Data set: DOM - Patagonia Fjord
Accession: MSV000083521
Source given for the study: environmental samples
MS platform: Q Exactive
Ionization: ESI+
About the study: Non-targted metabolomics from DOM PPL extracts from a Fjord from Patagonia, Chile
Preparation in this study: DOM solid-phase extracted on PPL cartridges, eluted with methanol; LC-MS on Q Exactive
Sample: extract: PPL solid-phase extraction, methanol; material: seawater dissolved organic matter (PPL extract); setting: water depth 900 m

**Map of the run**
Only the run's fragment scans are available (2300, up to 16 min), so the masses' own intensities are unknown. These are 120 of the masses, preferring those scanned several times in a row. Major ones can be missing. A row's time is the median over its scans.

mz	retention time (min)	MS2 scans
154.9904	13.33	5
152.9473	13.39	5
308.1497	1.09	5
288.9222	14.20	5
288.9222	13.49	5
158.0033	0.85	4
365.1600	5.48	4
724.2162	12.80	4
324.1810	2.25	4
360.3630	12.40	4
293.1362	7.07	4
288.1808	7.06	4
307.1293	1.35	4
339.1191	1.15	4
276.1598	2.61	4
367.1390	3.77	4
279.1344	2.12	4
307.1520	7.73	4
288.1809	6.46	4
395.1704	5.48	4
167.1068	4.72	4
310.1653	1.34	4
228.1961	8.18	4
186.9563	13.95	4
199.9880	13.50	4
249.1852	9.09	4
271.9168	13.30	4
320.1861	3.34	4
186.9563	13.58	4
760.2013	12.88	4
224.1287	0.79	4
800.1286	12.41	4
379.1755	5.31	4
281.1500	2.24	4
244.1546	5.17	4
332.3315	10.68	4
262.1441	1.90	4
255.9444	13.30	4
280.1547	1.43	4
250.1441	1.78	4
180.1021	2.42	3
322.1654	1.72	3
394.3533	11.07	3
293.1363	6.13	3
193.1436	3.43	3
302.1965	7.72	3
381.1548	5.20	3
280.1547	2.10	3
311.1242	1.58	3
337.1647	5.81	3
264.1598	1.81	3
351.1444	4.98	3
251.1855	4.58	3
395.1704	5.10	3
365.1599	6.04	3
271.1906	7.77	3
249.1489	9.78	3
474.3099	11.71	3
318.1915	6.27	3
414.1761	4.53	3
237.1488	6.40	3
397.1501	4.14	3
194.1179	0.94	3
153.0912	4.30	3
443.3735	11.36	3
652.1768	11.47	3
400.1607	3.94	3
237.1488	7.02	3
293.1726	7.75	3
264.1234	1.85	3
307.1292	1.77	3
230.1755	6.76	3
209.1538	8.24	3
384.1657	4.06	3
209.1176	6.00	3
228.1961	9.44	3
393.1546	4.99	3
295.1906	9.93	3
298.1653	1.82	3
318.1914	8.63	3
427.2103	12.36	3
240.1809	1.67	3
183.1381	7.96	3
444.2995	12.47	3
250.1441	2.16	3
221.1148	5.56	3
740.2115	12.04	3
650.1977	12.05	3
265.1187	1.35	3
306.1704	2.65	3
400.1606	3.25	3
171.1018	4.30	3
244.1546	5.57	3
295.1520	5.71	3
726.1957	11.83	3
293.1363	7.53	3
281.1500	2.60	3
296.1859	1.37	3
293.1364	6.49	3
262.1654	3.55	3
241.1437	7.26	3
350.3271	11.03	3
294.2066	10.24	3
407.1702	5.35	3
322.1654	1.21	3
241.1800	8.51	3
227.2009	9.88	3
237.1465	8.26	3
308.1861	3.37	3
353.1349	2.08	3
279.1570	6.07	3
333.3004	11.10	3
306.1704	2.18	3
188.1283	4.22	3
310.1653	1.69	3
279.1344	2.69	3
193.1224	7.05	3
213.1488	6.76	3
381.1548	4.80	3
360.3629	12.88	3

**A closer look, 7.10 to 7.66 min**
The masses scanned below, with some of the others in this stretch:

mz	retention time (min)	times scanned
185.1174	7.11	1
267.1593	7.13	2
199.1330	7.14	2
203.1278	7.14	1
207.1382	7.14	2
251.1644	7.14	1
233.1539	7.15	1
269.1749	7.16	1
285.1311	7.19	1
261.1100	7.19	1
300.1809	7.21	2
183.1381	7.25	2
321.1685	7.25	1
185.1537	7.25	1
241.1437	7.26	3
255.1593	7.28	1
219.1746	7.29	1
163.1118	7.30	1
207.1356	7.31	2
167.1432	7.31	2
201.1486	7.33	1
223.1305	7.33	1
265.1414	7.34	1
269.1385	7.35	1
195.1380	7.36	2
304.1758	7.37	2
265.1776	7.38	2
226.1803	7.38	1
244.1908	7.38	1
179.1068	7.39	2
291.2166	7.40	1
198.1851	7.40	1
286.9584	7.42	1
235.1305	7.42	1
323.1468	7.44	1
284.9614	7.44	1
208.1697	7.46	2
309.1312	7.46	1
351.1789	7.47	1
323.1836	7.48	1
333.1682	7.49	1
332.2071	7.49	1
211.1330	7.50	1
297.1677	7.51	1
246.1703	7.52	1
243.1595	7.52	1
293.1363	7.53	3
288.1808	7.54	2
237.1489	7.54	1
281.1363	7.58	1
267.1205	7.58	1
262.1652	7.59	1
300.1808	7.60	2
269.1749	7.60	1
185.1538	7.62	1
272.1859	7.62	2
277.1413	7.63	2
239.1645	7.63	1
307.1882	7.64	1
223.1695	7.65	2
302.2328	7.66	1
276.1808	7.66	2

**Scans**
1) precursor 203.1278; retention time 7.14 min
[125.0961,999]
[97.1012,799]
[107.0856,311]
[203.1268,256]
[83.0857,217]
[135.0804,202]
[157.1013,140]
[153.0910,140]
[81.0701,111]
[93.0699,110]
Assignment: Ion C10H19O4+, likely [M+H]+ of C10H18O4; structure open. (p = 0.95).
Possible structures for C10H18O4 [M+H]+ (probability):
  COC(=O)CCCCCCCC(=O)O: 0.62
  Sebacic acid, O=C(O)CCCCCCCCC(=O)O: 0.09
  not listed: 0.29
Peaks:
  203.1268 C10H19O4+ (precursor)
  153.0910 C9H13O2+
  135.0804 C9H11O+
  125.0961 C8H13O+ (loss of C2H6O3)
  107.0856 C8H11+
  97.1012 C7H13+ (loss of C3H6O4)
  93.0699 C7H9+
  83.0857 C6H11+ (loss of C4H8O4)
  81.0701 C6H9+ (loss of C4H10O4)

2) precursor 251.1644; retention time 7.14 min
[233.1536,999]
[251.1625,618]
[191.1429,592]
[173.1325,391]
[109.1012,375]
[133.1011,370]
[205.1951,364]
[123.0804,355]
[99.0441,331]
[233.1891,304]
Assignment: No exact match. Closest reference: 5-hydroxyculmorin, CC1(C)C(O)CCC2(C)C3C(O)CC2(C)C(O)C31 ([M+H-H2O]+ 237.1849), shifted by +13.9793 (+O -H2). Ion formula C15H23O3+. Treat the relationship as a lead only.
Peaks:
  251.1625 C15H23O3+ (precursor)
  233.1536 C15H21O2+ (loss of H2O)
  191.1429 C13H19O+ (loss of C2H4O2)
  173.1325 C13H17+ (loss of C2H6O3)
  133.1011 C10H13+ (loss of C5H10O3)
  109.1012 C8H13+ (loss of C7H10O3)
  99.0441 C5H7O2+ (loss of C10H16O)

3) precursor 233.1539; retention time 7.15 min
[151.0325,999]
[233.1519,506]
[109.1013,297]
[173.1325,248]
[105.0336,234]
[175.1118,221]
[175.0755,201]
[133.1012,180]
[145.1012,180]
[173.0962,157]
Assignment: Ion formula C15H21O2+; adduct and structure open. (p = 1.00).
Peaks:
  233.1519 C15H21O2+ (precursor)
  175.1118 C12H15O+ (loss of C3H6O)
  175.0755 C11H11O2+ (loss of C4H10)
  173.1325 C13H17+ (loss of C2H4O2)
  173.0962 C12H13O+ (loss of C3H8O)
  145.1012 C11H13+ (loss of C4H8O2)
  133.1012 C10H13+ (loss of C5H8O2)
  109.1013 C8H13+ (loss of C7H8O2)
  105.0336 C7H5O+ (loss of C8H16O)

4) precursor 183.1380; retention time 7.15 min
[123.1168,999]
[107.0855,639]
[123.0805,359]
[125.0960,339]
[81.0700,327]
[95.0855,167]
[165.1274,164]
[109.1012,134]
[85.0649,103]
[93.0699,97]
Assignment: Ion C11H19O2+, likely [M+H]+ of C11H18O2; structure open. (p = 0.94).
Peaks:
  165.1274 C11H17O+ (loss of H2O)
  125.0960 C8H13O+ (loss of C3H6O)
  123.1168 C9H15+ (loss of C2H4O2)
  109.1012 C8H13+ (loss of C3H6O2)
  107.0855 C8H11+ (loss of C3H8O2)
  95.0855 C7H11+ (loss of C4H8O2)
  93.0699 C7H9+ (loss of C4H10O2)
  85.0649 C5H9O+ (loss of C6H10O)
  81.0700 C6H9+ (loss of C5H10O2)

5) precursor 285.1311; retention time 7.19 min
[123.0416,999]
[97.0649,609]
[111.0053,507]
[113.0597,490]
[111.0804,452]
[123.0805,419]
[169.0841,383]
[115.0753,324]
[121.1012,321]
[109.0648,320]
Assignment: Tentative composition C12H22NaO6+. This ion alone may not settle the call. (p = 0.81).
Peaks:
  169.0841 C7H14NaO3+ (loss of C5H8O3)
  123.0416 C5H8NaO2+ (loss of C7H14O4)
  115.0753 C6H11O2+ (loss of C6H11NaO4)
  113.0597 C6H9O2+ (loss of C6H13NaO4)
  111.0804 C7H11O+ (loss of C5H11NaO5)
  111.0053 C3H4NaO3+ (loss of C9H18O3)
  109.0648 C7H9O+
  97.0649 C6H9O+ (loss of C6H13NaO5)

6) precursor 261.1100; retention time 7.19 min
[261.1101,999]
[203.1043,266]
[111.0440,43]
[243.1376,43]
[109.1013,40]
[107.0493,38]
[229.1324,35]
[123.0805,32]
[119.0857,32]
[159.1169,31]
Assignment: Ion C13H18NaO4+, likely [M+Na]+ of C13H18O4; structure open. A better scan would help confirm this. (p = 0.81).
Peaks:
  261.1101 C13H18NaO4+ (precursor)
  203.1043 C11H16NaO2+ (loss of C2H2O2)
  159.1169 C12H15+ (loss of CH3NaO4)
  119.0857 C9H11+ (loss of C4H7NaO4)
  111.0440 C6H7O2+ (loss of C7H11NaO2)
  109.1013 C8H13+ (loss of C5H5NaO4)
  107.0493 C7H7O+ (loss of C6H11NaO3)

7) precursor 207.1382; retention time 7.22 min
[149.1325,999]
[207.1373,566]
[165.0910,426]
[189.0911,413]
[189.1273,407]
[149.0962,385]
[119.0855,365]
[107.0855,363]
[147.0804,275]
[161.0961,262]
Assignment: Ion formula C13H19O2+; adduct and structure open. (p = 0.99).
Peaks:
  207.1373 C13H19O2+ (precursor)
  189.1273 C13H17O+ (loss of H2O)
  165.0910 C10H13O2+ (loss of C3H6)
  161.0961 C11H13O+ (loss of C2H6O)
  149.1325 C11H17+ (loss of C2H2O2)
  149.0962 C10H13O+ (loss of C3H6O)
  147.0804 C10H11O+ (loss of C3H8O)
  119.0855 C9H11+ (loss of C4H8O2)
  107.0855 C8H11+ (loss of C5H8O2)

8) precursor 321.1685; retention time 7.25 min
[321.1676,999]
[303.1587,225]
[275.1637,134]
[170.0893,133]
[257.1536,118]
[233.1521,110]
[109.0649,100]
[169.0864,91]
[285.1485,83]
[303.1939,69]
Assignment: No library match. No confident formula. Losses from the precursor: H2O to 303.1587, CH2O2 to 275.1637. Fragments with one fitting formula: 169.0864 C9H13O3+, 109.0649 C7H9O+.

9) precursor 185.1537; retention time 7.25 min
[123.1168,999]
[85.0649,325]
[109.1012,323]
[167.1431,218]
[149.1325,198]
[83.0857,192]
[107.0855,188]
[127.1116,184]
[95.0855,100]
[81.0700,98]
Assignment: Ion C11H21O2+, likely [M+H]+ of C11H20O2; structure open. (p = 0.95).
Peaks:
  167.1431 C11H19O+ (loss of H2O)
  149.1325 C11H17+ (loss of 2 H2O)
  127.1116 C8H15O+ (loss of C3H6O)
  123.1168 C9H15+ (loss of C2H6O2)
  109.1012 C8H13+ (loss of C3H8O2)
  107.0855 C8H11+
  95.0855 C7H11+ (loss of C4H10O2)
  85.0649 C5H9O+ (loss of C6H12O)
  83.0857 C6H11+ (loss of C5H10O2)
  81.0700 C6H9+ (loss of C5H12O2)

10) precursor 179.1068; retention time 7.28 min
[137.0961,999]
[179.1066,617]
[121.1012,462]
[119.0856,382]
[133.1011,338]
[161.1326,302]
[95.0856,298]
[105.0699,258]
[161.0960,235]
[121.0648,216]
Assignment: Ion formula C11H15O2+; adduct and structure open. (p = 1.00). Likely class: Organooxygen compounds.
Peaks:
  179.1066 C11H15O2+ (precursor)
  161.0960 C11H13O+ (loss of H2O)
  137.0961 C9H13O+ (loss of C2H2O)
  133.1011 C10H13+ (loss of CH2O2)
  121.0648 C8H9O+ (loss of C3H6O)
  119.0856 C9H11+ (loss of C2H4O2)
  105.0699 C8H9+ (loss of C3H6O2)
  95.0856 C7H11+ (loss of C4H4O2)

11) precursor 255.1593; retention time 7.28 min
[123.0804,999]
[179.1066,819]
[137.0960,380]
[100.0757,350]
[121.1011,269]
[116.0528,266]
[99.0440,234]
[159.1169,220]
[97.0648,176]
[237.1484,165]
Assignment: Ion formula C14H23O4+; adduct and structure open. (p = 0.99).
Possible structures for C14H22O4 [M+H]+ (probability):
  CC1CCC2C(C)OC3OC4(C)CCC1C32OO4: 0.07
  CC1CCC2C(C)(O)OC3OC4(C)CCC1C32O4: 0.04
  CC1COC2OC3(C)CCC4CCCC1C42OO3: 0.03
  not listed: 0.86
Peaks:
  237.1484 C14H21O3+ (loss of H2O)
  179.1066 C11H15O2+ (loss of C3H8O2)
  159.1169 C12H15+
  137.0960 C9H13O+ (loss of C5H10O3)
  99.0440 C5H7O2+ (loss of C9H16O2)
  97.0648 C6H9O+ (loss of C8H14O3)

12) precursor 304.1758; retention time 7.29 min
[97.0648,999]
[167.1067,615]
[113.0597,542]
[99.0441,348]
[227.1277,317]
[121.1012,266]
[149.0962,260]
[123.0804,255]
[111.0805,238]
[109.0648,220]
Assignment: Ion formula C14H26NO6+; adduct and structure open. (p = 0.93).
Peaks:
  227.1277 C12H19O4+ (loss of C2H7NO2)
  167.1067 C10H15O2+ (loss of C4H11NO4)
  149.0962 C10H13O+
  113.0597 C6H9O2+ (loss of C8H17NO4)
  111.0805 C7H11O+ (loss of C7H15NO5)
  109.0648 C7H9O+ (loss of C7H17NO5)
  99.0441 C5H7O2+
  97.0648 C6H9O+

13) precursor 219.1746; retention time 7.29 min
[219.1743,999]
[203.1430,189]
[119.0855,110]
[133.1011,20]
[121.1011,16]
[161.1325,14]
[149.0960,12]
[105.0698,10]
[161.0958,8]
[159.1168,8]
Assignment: Ion formula C15H23O+; adduct and structure open. (p = 1.00). Likely class: Benzene and substituted derivatives.
Peaks:
  219.1743 C15H23O+ (precursor)
  203.1430 C14H19O+ (loss of CH4)
  161.1325 C12H17+ (loss of C3H6O)
  161.0958 C11H13O+ (loss of C4H10)
  159.1168 C12H15+ (loss of C3H8O)
  149.0960 C10H13O+ (loss of C5H10)
  133.1011 C10H13+ (loss of C5H10O)
  119.0855 C9H11+ (loss of C6H12O)
  105.0698 C8H9+ (loss of C7H14O)

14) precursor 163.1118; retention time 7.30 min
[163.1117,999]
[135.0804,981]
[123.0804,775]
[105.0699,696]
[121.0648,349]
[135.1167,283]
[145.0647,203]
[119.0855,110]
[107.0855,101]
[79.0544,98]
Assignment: Ion formula C11H15O+; adduct and structure open. (p = 0.99).
Peaks:
  163.1117 C11H15O+ (precursor)
  135.1167 C10H15+ (loss of CO)
  135.0804 C9H11O+ (loss of C2H4)
  121.0648 C8H9O+ (loss of C3H6)
  119.0855 C9H11+ (loss of C2H4O)
  107.0855 C8H11+ (loss of C3H4O)
  105.0699 C8H9+ (loss of C3H6O)
  79.0544 C6H7+ (loss of C5H8O)

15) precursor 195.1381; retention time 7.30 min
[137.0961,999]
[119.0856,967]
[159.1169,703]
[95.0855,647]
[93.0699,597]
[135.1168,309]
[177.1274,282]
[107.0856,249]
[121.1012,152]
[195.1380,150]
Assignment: Ion formula C12H19O2+; adduct and structure open. (p = 1.00).
Peaks:
  195.1380 C12H19O2+ (precursor)
  177.1274 C12H17O+ (loss of H2O)
  159.1169 C12H15+ (loss of 2 H2O)
  137.0961 C9H13O+ (loss of C3H6O)
  135.1168 C10H15+ (loss of C2H4O2)
  119.0856 C9H11+ (loss of C3H8O2)
  107.0856 C8H11+ (loss of C4H8O2)
  95.0855 C7H11+ (loss of C5H8O2)
  93.0699 C7H9+ (loss of C5H10O2)

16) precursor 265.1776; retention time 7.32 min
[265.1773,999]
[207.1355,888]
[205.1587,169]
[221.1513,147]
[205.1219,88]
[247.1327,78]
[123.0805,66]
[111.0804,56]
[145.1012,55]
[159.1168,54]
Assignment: Tentative composition C14H26NaO3+. (p = 0.82).
Peaks:
  265.1773 C14H26NaO3+ (precursor)
  221.1513 C12H22NaO2+ (loss of C2H4O)
  207.1355 C11H20NaO2+ (loss of C3H6O)
  205.1587 C14H21O+
  159.1168 C12H15+
  145.1012 C11H13+
  111.0804 C7H11O+ (loss of C7H15NaO2)

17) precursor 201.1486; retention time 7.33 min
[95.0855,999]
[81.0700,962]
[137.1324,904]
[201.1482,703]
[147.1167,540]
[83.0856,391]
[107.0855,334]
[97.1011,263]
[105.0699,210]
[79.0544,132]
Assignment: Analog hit: Brassylic acid | O=C(O)CCCCCCCCCCCC(=O)O | [M+H-H2O]+ | delta -26.0157 | -C2H2. Ion formula C11H21O3+. The formula is firmer than the structure.
Peaks:
  201.1482 C11H21O3+ (precursor)
  147.1167 C11H15+ (loss of 3 H2O)
  137.1324 C10H17+ (loss of CH2O2 + H2O)
  107.0855 C8H11+
  105.0699 C8H9+
  97.1011 C7H13+ (loss of C4H8O3)
  95.0855 C7H11+ (loss of C4H10O3)
  83.0856 C6H11+ (loss of C5H10O3)
  81.0700 C6H9+ (loss of C5H12O3)
  79.0544 C6H7+

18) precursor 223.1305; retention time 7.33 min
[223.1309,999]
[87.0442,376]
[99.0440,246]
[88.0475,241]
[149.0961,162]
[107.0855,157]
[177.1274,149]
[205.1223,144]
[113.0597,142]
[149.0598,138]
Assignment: Ion C11H20NaO3+, likely [M+Na]+ of C11H20O3; structure open. This ion alone may not settle the call. (p = 0.83).
Peaks:
  223.1309 C11H20NaO3+ (precursor)
  149.0961 C10H13O+
  113.0597 C6H9O2+ (loss of C5H11NaO)
  107.0855 C8H11+
  99.0440 C5H7O2+ (loss of C6H13NaO)
  87.0442 C4H7O2+ (loss of C7H13NaO)

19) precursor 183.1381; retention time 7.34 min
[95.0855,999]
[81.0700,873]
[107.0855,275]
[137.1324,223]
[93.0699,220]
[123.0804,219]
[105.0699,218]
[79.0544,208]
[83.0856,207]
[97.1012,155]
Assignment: Appears at about the same time as scan 18, and together they fit one molecule, C11H20O3, as [M+Na]+ there and [M+H-H2O]+ here. The ion is then C11H19O2+.
Peaks:
  137.1324 C10H17+ (loss of CH2O2)
  107.0855 C8H11+ (loss of C3H8O2)
  105.0699 C8H9+
  97.1012 C7H13+ (loss of C4H6O2)
  95.0855 C7H11+ (loss of C4H8O2)
  93.0699 C7H9+ (loss of C4H10O2)
  83.0856 C6H11+ (loss of C5H8O2)
  81.0700 C6H9+ (loss of C5H10O2)
  79.0544 C6H7+ (loss of C5H12O2)

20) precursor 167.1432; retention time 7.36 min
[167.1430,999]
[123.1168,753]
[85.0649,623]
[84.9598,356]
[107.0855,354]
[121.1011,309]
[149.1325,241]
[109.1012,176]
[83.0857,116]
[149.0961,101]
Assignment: Comes out with scan 9, and together they fit one molecule, C11H20O2, as [M+H]+ there and [M+H-H2O]+ here. So this ion is probably C11H19O+.
Possible structures for C11H18O [M+H]+ (probability):
  2,6,6-Trimethyl-1-cyclohexene-1-acetaldehyde, CC1=C(CC=O)C(C)(C)CCC1: 0.24
  not listed: 0.76
Peaks:
  167.1430 C11H19O+ (precursor)
  149.1325 C11H17+ (loss of H2O)
  123.1168 C9H15+ (loss of C2H4O)
  109.1012 C8H13+ (loss of C3H6O)
  107.0855 C8H11+ (loss of C3H8O)
  85.0649 C5H9O+ (loss of C6H10)
  83.0857 C6H11+ (loss of C5H8O)

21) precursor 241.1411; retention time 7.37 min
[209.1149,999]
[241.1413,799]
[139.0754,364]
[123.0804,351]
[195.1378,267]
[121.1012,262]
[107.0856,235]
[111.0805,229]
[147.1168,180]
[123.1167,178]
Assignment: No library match. Candidate ion formulas, none certain: C11H22NaO4+, score 0.20. Losses from the precursor: CH4O to 209.1149.

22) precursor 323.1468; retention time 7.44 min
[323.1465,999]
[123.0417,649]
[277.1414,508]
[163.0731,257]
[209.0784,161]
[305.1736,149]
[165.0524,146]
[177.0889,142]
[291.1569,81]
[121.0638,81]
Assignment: Tentative composition C15H24NaO6+. (p = 0.83).
Peaks:
  323.1465 C15H24NaO6+ (precursor)
  277.1414 C14H22NaO4+ (loss of CH2O2)
  209.0784 C9H14NaO4+ (loss of C6H10O2)
  177.0889 C9H14NaO2+ (loss of C6H10O4)
  165.0524 C7H10NaO3+ (loss of C8H14O3)
  163.0731 C8H12NaO2+ (loss of C7H12O4)
  123.0417 C5H8NaO2+
  121.0638 C8H9O+

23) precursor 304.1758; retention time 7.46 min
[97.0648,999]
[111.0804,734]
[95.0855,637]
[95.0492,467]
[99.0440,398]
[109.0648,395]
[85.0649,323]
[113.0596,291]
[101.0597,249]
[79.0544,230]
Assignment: Ion formula C14H26NO6+; adduct and structure open. (p = 0.93).
Peaks:
  113.0596 C6H9O2+ (loss of C8H17NO4)
  111.0804 C7H11O+ (loss of C7H15NO5)
  109.0648 C7H9O+ (loss of C7H17NO5)
  101.0597 C5H9O2+
  99.0440 C5H7O2+
  97.0648 C6H9O+
  95.0855 C7H11+
  95.0492 C6H7O+
  85.0649 C5H9O+
  79.0544 C6H7+

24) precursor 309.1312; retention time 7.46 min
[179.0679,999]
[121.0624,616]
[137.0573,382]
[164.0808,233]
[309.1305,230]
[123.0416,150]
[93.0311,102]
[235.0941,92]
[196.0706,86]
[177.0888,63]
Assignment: Tentative composition C14H22NaO6+. This ion alone may not settle the call. (p = 0.69).
Peaks:
  309.1305 C14H22NaO6+ (precursor)
  235.0941 C11H16NaO4+ (loss of C3H6O2)
  179.0679 C8H12NaO3+ (loss of C6H10O3)
  177.0888 C9H14NaO2+ (loss of C5H8O4)
  137.0573 C6H10NaO2+ (loss of C8H12O4)
  123.0416 C5H8NaO2+ (loss of C9H14O4)
  121.0624 C6H10NaO+ (loss of C8H12O5)
  93.0311 C4H6NaO+

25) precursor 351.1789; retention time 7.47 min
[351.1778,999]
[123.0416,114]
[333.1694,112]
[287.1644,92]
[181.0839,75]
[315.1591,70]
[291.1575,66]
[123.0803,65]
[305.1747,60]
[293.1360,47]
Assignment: Tentative composition C17H28NaO6+. A better scan would help confirm this. (p = 0.73).
Peaks:
  351.1778 C17H28NaO6+ (precursor)
  293.1360 C14H22NaO5+ (loss of C3H6O)
  291.1575 C15H24NaO4+ (loss of C2H4O2)
  181.0839 C8H14NaO3+ (loss of C9H14O3)
  123.0416 C5H8NaO2+

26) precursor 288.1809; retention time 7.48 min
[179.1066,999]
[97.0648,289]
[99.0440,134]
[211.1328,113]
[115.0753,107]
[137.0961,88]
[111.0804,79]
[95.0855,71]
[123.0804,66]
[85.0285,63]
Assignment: Ion formula C14H26NO5+; adduct and structure open. (p = 1.00).
Peaks:
  211.1328 C12H19O3+ (loss of C2H7NO2)
  179.1066 C11H15O2+
  137.0961 C9H13O+ (loss of C5H13NO4)
  115.0753 C6H11O2+ (loss of C8H15NO3)
  111.0804 C7H11O+ (loss of C7H15NO4)
  99.0440 C5H7O2+ (loss of C9H19NO3)
  97.0648 C6H9O+ (loss of C8H17NO4)
  95.0855 C7H11+ (loss of C7H15NO5)
  85.0285 C4H5O2+

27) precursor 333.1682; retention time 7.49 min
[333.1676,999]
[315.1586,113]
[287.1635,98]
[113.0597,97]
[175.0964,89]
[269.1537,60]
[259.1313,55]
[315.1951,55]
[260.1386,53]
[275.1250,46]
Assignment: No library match. No confident formula. Losses from the precursor: H2O to 315.1586, CH2O2 to 287.1635. Fragments with one fitting formula: 113.0597 C6H9O2+.

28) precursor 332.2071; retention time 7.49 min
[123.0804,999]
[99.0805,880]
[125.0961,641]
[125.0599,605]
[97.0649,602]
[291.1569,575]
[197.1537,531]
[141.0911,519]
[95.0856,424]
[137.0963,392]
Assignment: Tentative composition C16H30NO6+. (p = 0.62).
Peaks:
  197.1537 C12H21O2+ (loss of C4H9NO4)
  141.0911 C8H13O2+ (loss of C8H17NO4)
  137.0963 C9H13O+ (loss of C7H17NO5)
  125.0961 C8H13O+
  125.0599 C7H9O2+
  99.0805 C6H11O+
  97.0649 C6H9O+
  95.0856 C7H11+

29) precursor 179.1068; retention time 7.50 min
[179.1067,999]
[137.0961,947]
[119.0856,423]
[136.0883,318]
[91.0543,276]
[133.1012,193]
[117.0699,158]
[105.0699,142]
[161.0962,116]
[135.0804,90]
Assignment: Ion formula C11H15O2+; adduct and structure open. (p = 1.00). Likely class: Organooxygen compounds. May be an in-source fragment.
Peaks:
  179.1067 C11H15O2+ (precursor)
  161.0962 C11H13O+ (loss of H2O)
  137.0961 C9H13O+ (loss of C2H2O)
  136.0883 C9H12O+•
  135.0804 C9H11O+ (loss of C2H4O)
  133.1012 C10H13+ (loss of CH2O2)
  119.0856 C9H11+ (loss of C2H4O2)
  117.0699 C9H9+ (loss of C2H6O2)
  105.0699 C8H9+ (loss of C3H6O2)
  91.0543 C7H7+ (loss of C4H8O2)

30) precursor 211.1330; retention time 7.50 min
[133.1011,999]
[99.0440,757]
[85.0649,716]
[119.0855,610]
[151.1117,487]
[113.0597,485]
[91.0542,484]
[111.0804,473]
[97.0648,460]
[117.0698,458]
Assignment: Ion formula C12H19O3+; adduct and structure open. (p = 1.00).
Peaks:
  151.1117 C10H15O+ (loss of C2H4O2)
  133.1011 C10H13+ (loss of C2H6O3)
  119.0855 C9H11+ (loss of C3H8O3)
  117.0698 C9H9+
  113.0597 C6H9O2+ (loss of C6H10O)
  111.0804 C7H11O+ (loss of C5H8O2)
  99.0440 C5H7O2+ (loss of C7H12O)
  97.0648 C6H9O+ (loss of C6H10O2)
  91.0542 C7H7+ (loss of C5H12O3)
  85.0649 C5H9O+ (loss of C7H10O2)

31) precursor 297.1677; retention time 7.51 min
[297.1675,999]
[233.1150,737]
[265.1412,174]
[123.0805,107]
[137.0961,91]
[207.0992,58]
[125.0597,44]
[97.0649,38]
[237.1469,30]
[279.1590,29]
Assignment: Tentative composition C14H26NaO5+. This spectrum alone may not be enough to confirm it. (p = 0.77).
Peaks:
  297.1675 C14H26NaO5+ (precursor)
  265.1412 C13H22NaO4+ (loss of CH4O)
  237.1469 C12H22NaO3+ (loss of C2H4O2)
  207.0992 C10H16NaO3+ (loss of C4H10O2)
  137.0961 C9H13O+
  125.0597 C7H9O2+
  97.0649 C6H9O+

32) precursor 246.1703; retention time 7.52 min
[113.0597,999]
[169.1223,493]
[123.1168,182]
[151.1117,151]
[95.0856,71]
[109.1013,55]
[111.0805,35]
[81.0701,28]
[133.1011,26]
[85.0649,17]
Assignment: Ion formula C12H24NO4+; adduct and structure open. (p = 1.00).
Peaks:
  169.1223 C10H17O2+ (loss of C2H7NO2)
  151.1117 C10H15O+
  123.1168 C9H15+ (loss of C3H9NO4)
  113.0597 C6H9O2+ (loss of C6H15NO2)
  109.1013 C8H13+ (loss of C4H11NO4)
  95.0856 C7H11+ (loss of C5H13NO4)

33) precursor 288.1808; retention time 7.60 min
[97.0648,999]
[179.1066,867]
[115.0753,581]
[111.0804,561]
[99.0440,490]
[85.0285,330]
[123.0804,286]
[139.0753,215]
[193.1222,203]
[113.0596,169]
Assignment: Ion formula C14H26NO5+; adduct and structure open. (p = 1.00).
Peaks:
  193.1222 C12H17O2+
  179.1066 C11H15O2+
  139.0753 C8H11O2+ (loss of C6H15NO3)
  115.0753 C6H11O2+ (loss of C8H15NO3)
  113.0596 C6H9O2+ (loss of C8H17NO3)
  111.0804 C7H11O+ (loss of C7H15NO4)
  99.0440 C5H7O2+ (loss of C9H19NO3)
  97.0648 C6H9O+ (loss of C8H17NO4)
  85.0285 C4H5O2+

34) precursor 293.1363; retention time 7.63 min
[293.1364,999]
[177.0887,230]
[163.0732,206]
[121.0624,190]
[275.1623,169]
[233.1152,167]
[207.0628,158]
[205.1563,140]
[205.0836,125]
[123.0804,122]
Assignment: Ion formula C14H22NaO5+; adduct and structure open. This ion alone may not settle the call. (p = 0.98).
Peaks:
  293.1364 C14H22NaO5+ (precursor)
  233.1152 C12H18NaO3+ (loss of C2H4O2)
  207.0628 C9H12NaO4+ (loss of C5H10O)
  205.1563 C12H22NaO+ (loss of C2O4)
  205.0836 C10H14NaO3+ (loss of C4H8O2)
  177.0887 C9H14NaO2+ (loss of C5H8O3)
  163.0732 C8H12NaO2+ (loss of C6H10O3)
  121.0624 C6H10NaO+ (loss of C8H12O4)

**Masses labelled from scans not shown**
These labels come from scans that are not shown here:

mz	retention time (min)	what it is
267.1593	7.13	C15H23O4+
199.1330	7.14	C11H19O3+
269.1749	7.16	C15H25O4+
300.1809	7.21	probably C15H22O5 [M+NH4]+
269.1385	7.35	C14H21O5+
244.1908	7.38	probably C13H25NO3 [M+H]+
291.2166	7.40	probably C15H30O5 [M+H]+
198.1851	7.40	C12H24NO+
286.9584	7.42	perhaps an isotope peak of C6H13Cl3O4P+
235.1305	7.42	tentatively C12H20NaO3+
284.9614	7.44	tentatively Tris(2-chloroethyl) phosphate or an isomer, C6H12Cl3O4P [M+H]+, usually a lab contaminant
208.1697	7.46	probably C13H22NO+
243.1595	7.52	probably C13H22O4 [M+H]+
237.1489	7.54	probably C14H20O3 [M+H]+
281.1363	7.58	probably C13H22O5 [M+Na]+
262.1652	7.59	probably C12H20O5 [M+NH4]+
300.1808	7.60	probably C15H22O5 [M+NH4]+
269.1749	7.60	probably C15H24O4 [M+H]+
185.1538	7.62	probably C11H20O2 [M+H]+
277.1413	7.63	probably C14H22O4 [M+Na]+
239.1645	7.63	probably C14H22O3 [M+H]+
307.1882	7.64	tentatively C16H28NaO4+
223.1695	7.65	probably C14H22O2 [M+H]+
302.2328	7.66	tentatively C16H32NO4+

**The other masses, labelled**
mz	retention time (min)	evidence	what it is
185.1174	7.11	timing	probably [M+H-H2O]+ of the molecule that gives 203.1278 (C10H18O4)
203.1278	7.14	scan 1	probably C10H18O4 [M+H]+
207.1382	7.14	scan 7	C13H19O2+
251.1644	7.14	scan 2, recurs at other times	C15H23O3+ (perhaps background, or a peak's tail)
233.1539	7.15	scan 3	C15H21O2+
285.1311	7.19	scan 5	tentatively C12H22NaO6+
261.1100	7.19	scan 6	probably C13H18O4 [M+Na]+
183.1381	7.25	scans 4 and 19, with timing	probably [M+H-H2O]+ of the molecule that gives 223.1305 (C11H20O3)
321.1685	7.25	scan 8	unknown
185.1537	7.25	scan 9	probably C11H20O2 [M+H]+
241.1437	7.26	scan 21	unknown
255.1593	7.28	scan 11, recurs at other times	C14H23O4+ (perhaps background, or a peak's tail)
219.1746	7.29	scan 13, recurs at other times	C15H23O+ (perhaps background, or a peak's tail)
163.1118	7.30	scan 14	C11H15O+
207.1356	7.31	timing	probably [M+Na]+ of the molecule that gives 185.1537 (C11H20O2)
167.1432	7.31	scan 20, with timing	probably [M+H-H2O]+ of the molecule that gives 185.1537 (C11H20O2)
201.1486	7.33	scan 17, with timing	probably [M+H]+ of the molecule that gives 223.1305 (C11H20O3)
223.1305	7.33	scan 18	probably C11H20O3 [M+Na]+
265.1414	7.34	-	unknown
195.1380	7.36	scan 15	C12H19O2+
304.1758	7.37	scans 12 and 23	C14H26NO6+
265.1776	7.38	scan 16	tentatively C14H26NaO3+
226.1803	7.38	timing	probably [M+H-H2O]+ of the molecule that gives 244.1908 (C13H25NO3)
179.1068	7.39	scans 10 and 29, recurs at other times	C11H15O2+ (perhaps background, or a peak's tail)
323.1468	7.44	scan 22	tentatively C15H24NaO6+
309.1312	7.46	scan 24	tentatively C14H22NaO6+
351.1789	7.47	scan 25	tentatively C17H28NaO6+
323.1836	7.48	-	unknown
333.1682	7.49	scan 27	unknown
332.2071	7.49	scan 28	tentatively C16H30NO6+
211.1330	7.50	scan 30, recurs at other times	C12H19O3+ (perhaps background, or a peak's tail)
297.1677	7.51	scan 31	tentatively C14H26NaO5+
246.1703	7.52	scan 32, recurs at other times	C12H24NO4+ (perhaps background, or a peak's tail)
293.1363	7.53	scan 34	probably C14H22NaO5+
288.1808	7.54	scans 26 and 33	C14H26NO5+
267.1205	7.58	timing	probably [M+Na]+ of the molecule that gives 262.1652 (C12H20O5)
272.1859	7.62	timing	probably [M+NH4]+ of the molecule that gives 277.1413 (C14H22O4)
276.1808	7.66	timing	probably [M+NH4]+ of the molecule that gives 281.1363 (C13H22O5)

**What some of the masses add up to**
- At 7.14 min, 2 masses probably come from one molecule, C10H18O4: 203.1278 [M+H]+ and 185.1174 [M+H-H2O]+.
- At 7.25 min, 3 masses probably come from one molecule, C11H20O2: 185.1537 [M+H]+, 207.1356 [M+Na]+ and 167.1432 [M+H-H2O]+.
- At 7.33 min, 3 masses probably come from one molecule, C11H20O3: 223.1305 [M+Na]+, 201.1486 [M+H]+ and 183.1381 [M+H-H2O]+.
- At 7.38 min, 2 masses probably come from one molecule, C13H25NO3: 244.1908 [M+H]+ and 226.1803 [M+H-H2O]+.
- At 7.58 min, 2 masses probably come from one molecule, C13H22O5: 281.1363 [M+Na]+ and 276.1808 [M+NH4]+.
- At 7.59 min, 2 masses probably come from one molecule, C12H20O5: 262.1652 [M+NH4]+ and 267.1205 [M+Na]+.
- At 7.63 min, 2 masses probably come from one molecule, C14H22O4: 277.1413 [M+Na]+ and 272.1859 [M+NH4]+.